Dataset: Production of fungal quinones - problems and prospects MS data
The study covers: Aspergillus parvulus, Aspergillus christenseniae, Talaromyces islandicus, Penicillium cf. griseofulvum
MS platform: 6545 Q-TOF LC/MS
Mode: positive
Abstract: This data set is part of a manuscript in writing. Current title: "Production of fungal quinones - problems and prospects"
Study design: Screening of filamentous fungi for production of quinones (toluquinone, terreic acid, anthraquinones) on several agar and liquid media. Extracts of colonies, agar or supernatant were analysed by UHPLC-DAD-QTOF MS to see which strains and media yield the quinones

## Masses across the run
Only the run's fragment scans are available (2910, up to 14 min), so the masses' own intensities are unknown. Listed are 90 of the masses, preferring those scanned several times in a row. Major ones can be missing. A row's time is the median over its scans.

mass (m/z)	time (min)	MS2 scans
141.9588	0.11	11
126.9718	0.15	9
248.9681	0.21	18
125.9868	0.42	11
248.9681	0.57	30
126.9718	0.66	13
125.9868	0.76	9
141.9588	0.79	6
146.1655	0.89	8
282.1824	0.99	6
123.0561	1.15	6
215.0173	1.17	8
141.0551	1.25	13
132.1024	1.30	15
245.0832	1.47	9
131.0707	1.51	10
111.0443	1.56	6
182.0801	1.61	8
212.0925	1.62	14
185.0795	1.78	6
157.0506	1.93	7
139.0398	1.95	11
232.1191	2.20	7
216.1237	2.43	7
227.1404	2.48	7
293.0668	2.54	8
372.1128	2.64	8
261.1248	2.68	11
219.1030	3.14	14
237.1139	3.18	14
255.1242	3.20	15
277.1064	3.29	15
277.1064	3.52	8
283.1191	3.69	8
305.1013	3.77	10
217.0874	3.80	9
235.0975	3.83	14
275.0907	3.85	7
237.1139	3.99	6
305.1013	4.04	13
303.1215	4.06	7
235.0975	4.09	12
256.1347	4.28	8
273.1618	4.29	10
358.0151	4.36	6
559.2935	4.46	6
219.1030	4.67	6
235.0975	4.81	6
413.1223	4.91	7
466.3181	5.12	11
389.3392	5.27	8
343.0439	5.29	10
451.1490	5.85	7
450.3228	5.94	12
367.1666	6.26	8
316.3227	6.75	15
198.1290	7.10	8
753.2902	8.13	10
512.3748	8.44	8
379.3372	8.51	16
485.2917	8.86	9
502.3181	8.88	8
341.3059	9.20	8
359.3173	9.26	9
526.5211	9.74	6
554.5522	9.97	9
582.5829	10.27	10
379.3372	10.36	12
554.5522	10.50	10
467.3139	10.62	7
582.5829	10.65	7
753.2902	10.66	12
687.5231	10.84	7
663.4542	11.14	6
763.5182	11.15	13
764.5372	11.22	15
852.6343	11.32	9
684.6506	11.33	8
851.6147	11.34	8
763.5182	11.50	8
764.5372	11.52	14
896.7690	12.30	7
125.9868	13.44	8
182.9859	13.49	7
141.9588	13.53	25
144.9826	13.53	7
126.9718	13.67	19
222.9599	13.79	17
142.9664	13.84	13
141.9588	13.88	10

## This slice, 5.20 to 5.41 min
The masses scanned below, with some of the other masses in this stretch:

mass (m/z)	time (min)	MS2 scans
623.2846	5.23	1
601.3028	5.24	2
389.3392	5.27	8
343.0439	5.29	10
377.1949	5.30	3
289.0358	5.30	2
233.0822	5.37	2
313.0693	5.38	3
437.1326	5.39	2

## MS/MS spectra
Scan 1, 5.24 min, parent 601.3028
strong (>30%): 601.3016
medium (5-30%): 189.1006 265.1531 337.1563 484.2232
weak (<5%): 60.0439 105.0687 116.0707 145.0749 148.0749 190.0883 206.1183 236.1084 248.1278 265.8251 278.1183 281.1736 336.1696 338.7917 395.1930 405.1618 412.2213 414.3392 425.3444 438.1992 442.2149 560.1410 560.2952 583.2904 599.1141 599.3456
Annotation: Fragments with one fitting formula: 145.0749 C9H9N2+, 105.0687 C8H9+, 60.0439 C2H6NO+. Formula candidates: C32H42N4NaO6+, score 0.14.

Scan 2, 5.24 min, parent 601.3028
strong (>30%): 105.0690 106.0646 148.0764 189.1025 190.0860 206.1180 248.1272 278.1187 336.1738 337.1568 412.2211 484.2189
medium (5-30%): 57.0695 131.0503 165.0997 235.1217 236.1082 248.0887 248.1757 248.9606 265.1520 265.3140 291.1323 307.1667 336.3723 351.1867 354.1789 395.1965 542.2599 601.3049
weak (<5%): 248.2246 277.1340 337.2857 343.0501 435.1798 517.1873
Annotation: Fragments with one fitting formula: 106.0646 C7H8N+, 105.0690 C8H9+, 57.0695 C4H9+.

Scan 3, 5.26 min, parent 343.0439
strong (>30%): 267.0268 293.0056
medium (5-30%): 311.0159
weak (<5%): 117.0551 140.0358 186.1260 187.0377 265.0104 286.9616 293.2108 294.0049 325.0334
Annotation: Ion C15H12NaO8+, likely [M+Na]+ of C15H12O8; structure open.
Annotated peaks:
- m/z 311.0159 C14H8NaO7+ loss of CH4O

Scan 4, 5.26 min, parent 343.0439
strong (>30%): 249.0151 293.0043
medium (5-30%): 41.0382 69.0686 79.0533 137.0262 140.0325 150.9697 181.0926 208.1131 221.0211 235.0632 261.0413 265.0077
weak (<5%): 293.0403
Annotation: Ion C15H12NaO8+, likely [M+Na]+ of C15H12O8; structure open.
Possible structures for C15H12O8 [M+Na]+ (probability):
- Dihydromyricetin, O=C1c2c(O)cc(O)cc2OC(c2cc(O)c(O)c(O)c2)C1O (9%)
- O=C1c2c(O)cc(O)c(O)c2OC(c2ccc(O)c(O)c2)C1O (4%)
- something else (87%)
Annotated peaks:
- m/z 79.0533 C6H7+
- m/z 41.0382 C3H5+

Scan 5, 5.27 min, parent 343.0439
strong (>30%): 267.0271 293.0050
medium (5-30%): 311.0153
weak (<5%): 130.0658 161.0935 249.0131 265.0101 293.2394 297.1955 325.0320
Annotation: Ion C15H12NaO8+, likely [M+Na]+ of C15H12O8; structure open.
Annotated peaks:
- m/z 311.0153 C14H8NaO7+ loss of CH4O

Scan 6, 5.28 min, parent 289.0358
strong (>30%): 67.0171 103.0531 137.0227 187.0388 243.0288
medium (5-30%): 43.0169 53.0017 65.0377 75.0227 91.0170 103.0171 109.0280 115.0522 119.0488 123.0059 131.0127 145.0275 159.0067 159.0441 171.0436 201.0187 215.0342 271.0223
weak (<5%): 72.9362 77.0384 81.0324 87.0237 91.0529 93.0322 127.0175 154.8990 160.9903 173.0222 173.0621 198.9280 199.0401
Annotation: The ion is C14H9O7+.
Annotated peaks:
- m/z 243.0288 C13H7O5+ loss of CH2O2
- m/z 215.0342 C12H7O4+ loss of C2H2O3
- m/z 187.0388 C11H7O3+ loss of C3H2O4
- m/z 171.0436 C11H7O2+ loss of C3H2O5
- m/z 159.0441 C10H7O2+ loss of C4H2O5
- m/z 145.0275 C9H5O2+ loss of C5H4O5
- m/z 137.0227 C7H5O3+ loss of C7H4O4
- m/z 109.0280 C6H5O2+ loss of C8H4O5
- m/z 67.0171 C4H3O+
- m/z 53.0017 C3HO+
- m/z 43.0169 C2H3O+

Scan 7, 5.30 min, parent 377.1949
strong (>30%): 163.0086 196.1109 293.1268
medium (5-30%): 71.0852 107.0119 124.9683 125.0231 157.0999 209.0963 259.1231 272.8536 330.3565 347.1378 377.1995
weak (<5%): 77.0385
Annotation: Fragments with one fitting formula: 157.0999 C12H13+, 125.0231 C6H5O3+, 71.0852 C5H11+.

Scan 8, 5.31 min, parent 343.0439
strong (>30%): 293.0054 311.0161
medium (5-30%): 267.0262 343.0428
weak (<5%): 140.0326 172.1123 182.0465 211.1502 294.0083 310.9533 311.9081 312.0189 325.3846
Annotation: Ion C15H12NaO8+, likely [M+Na]+ of C15H12O8; structure open.
Possible structures for C15H12O8 [M+Na]+ (probability):
- COC1OC(C)=Cc2oc3cc(O)c(O)c(C(=O)O)c3c(=O)c21 (10%)
- something else (90%)
Annotated peaks:
- m/z 343.0428 C15H12NaO8+ (precursor)
- m/z 311.0161 C14H8NaO7+ loss of CH4O
- m/z 267.0262 C13H8NaO5+ loss of C2H4O3

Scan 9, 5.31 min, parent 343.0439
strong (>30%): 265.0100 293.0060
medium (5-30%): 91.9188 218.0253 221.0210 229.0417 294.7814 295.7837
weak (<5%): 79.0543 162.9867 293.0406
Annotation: Ion C15H12NaO8+, likely [M+Na]+ of C15H12O8; structure open. This scan alone may not settle the call.
Annotated peaks:
- m/z 79.0543 C6H7+

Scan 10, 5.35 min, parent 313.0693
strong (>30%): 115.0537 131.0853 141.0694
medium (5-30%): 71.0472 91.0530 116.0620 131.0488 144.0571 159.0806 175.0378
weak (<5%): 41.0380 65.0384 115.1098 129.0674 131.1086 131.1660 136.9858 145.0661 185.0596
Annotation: Ion C15H14NaO6+, likely [M+Na]+ of C15H14O6; structure open. This scan alone may not settle the call.
Possible structures for C15H14O6 [M+Na]+ (probability):
- Plumericin, CC=C1C(=O)OC23C=CC4C(C(=O)OC)=COC(OC12)C43 (16%)
- something else (84%)
Annotated peaks:
- m/z 175.0378 C10H7O3+ loss of C5H7NaO3
- m/z 159.0806 C11H11O+ loss of C4H3NaO5
- m/z 144.0571 C10H8O+•
- m/z 141.0694 C11H9+ loss of C4H5NaO6
- m/z 131.0853 C10H11+ loss of C5H3NaO6
- m/z 131.0488 C9H7O+ loss of C6H7NaO5
- m/z 116.0620 C9H8+•
- m/z 115.0537 C9H7+ loss of C6H7NaO6
- m/z 91.0530 C7H7+

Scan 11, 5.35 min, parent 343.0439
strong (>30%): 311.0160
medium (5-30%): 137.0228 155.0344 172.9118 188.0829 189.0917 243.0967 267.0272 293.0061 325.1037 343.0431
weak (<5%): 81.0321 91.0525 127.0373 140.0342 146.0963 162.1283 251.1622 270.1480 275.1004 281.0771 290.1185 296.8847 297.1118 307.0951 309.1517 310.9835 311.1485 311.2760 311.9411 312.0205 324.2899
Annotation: Ion C15H12NaO8+, likely [M+Na]+ of C15H12O8; structure open. This scan alone may not settle the call.
Annotated peaks:
- m/z 343.0431 C15H12NaO8+ (precursor)
- m/z 311.0160 C14H8NaO7+ loss of CH4O
- m/z 188.0829 C12H12O2+•
- m/z 137.0228 C7H5O3+

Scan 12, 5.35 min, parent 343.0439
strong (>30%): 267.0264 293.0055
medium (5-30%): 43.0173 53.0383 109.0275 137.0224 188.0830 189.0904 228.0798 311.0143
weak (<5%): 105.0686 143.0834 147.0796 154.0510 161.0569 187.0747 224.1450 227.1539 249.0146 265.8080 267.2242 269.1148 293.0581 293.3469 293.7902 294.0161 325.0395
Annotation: Ion C15H12NaO8+, likely [M+Na]+ of C15H12O8; structure open.
Annotated peaks:
- m/z 311.0143 C14H8NaO7+ loss of CH4O
- m/z 137.0224 C7H5O3+
- m/z 109.0275 C6H5O2+
- m/z 53.0383 C4H5+
- m/z 43.0173 C2H3O+

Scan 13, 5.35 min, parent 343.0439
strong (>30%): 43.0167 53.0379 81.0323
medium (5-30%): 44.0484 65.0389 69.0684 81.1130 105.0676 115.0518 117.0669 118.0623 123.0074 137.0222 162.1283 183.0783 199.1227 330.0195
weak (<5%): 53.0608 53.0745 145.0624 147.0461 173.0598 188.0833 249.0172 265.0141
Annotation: Ion C15H12NaO8+, likely [M+Na]+ of C15H12O8; structure open. This scan alone may not settle the call.
Annotated peaks:
- m/z 137.0222 C7H5O3+
- m/z 81.0323 C5H5O+
- m/z 65.0389 C5H5+
- m/z 53.0379 C4H5+

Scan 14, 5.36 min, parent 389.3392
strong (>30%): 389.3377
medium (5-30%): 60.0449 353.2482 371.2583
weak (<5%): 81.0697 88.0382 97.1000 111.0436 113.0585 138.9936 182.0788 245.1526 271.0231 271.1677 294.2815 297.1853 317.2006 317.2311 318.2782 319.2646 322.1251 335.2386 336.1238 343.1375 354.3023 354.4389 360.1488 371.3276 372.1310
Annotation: Best ion formula, uncertain: C21H45N2O4+. This scan alone may not settle the call.

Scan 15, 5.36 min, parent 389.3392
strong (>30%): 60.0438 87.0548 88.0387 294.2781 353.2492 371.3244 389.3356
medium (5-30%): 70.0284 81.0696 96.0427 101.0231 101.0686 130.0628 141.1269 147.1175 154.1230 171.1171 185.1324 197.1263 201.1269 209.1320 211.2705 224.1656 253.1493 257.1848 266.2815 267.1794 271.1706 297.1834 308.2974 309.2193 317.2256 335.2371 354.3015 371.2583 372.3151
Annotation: Best ion formula, uncertain: C21H45N2O4+.
Annotated peaks:
- m/z 389.3356 C21H45N2O4+ (precursor)
- m/z 371.3244 C21H43N2O3+ loss of H2O
- m/z 294.2781 C19H36NO+
- m/z 201.1269 C14H17O+
- m/z 185.1324 C14H17+
- m/z 171.1171 C13H15+
- m/z 154.1230 C9H16NO+
- m/z 141.1269 C9H17O+
- m/z 101.0231 C4H5O3+
- m/z 88.0387 C3H6NO2+
- m/z 87.0548 C3H7N2O+
- m/z 81.0696 C6H9+
- m/z 70.0284 C3H4NO+
- m/z 60.0438 C2H6NO+

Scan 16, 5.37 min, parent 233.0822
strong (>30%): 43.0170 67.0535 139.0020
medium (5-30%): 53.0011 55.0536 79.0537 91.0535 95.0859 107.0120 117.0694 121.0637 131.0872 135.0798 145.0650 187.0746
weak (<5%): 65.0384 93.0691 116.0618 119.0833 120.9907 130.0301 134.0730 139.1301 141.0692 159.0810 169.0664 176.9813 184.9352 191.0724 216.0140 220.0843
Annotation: Best ion formula, uncertain: C13H13O4+.
Annotated peaks:
- m/z 187.0746 C12H11O2+ loss of CH2O2
- m/z 145.0650 C10H9O+ loss of C3H4O3
- m/z 135.0798 C9H11O+ loss of C4H2O3
- m/z 121.0637 C8H9O+ loss of C5H4O3
- m/z 117.0694 C9H9+ loss of C4H4O4
- m/z 91.0535 C7H7+ loss of C6H6O4
- m/z 79.0537 C6H7+ loss of C7H6O4
- m/z 67.0535 C5H7+ loss of C8H6O4
- m/z 65.0384 C5H5+ loss of C8H8O4
- m/z 55.0536 C4H7+ loss of C9H6O4
- m/z 53.0011 C3HO+ loss of C10H12O3
- m/z 43.0170 C2H3O+ loss of C11H10O3

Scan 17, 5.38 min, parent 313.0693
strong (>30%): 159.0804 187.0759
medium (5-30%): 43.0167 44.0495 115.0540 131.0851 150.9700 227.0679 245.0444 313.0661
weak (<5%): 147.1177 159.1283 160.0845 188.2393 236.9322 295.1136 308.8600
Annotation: Ion C15H14NaO6+, likely [M+Na]+ of C15H14O6; structure open. This scan alone may not settle the call.
Possible structures for C15H14O6 [M+Na]+ (probability):
- Plumericin, CC=C1C(=O)OC23C=CC4C(C(=O)OC)=COC(OC12)C43 (16%)
- something else (84%)
Annotated peaks:
- m/z 313.0661 C15H14NaO6+ (precursor)
- m/z 245.0444 C13H9O5+ loss of C2H5NaO
- m/z 227.0679 C12H12NaO3+ loss of C3H2O3
- m/z 159.0804 C11H11O+ loss of C4H3NaO5
- m/z 131.0851 C10H11+ loss of C5H3NaO6
- m/z 115.0540 C9H7+ loss of C6H7NaO6

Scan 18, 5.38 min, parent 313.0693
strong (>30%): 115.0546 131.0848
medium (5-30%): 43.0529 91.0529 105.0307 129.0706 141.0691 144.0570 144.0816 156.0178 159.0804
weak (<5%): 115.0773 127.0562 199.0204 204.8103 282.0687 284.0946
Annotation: Ion C15H14NaO6+, likely [M+Na]+ of C15H14O6; structure open. This scan alone may not settle the call.
Possible structures for C15H14O6 [M+Na]+ (probability):
- Plumericin, CC=C1C(=O)OC23C=CC4C(C(=O)OC)=COC(OC12)C43 (16%)
- something else (84%)
Annotated peaks:
- m/z 159.0804 C11H11O+ loss of C4H3NaO5
- m/z 144.0570 C10H8O+•
- m/z 141.0691 C11H9+ loss of C4H5NaO6
- m/z 131.0848 C10H11+ loss of C5H3NaO6
- m/z 115.0546 C9H7+ loss of C6H7NaO6
- m/z 105.0307 C5H6NaO+

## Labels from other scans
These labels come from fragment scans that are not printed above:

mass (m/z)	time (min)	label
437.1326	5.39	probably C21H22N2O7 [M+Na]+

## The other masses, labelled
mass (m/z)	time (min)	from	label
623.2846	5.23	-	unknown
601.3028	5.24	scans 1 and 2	unknown
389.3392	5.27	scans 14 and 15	tentatively C21H45N2O4+
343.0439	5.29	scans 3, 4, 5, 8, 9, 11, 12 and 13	probably C15H12O8 [M+Na]+
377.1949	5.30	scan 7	unknown
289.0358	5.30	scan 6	C14H9O7+
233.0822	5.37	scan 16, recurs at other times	tentatively C13H13O4+ (perhaps background, or a peak's tail)
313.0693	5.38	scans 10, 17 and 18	probably C15H14O6 [M+Na]+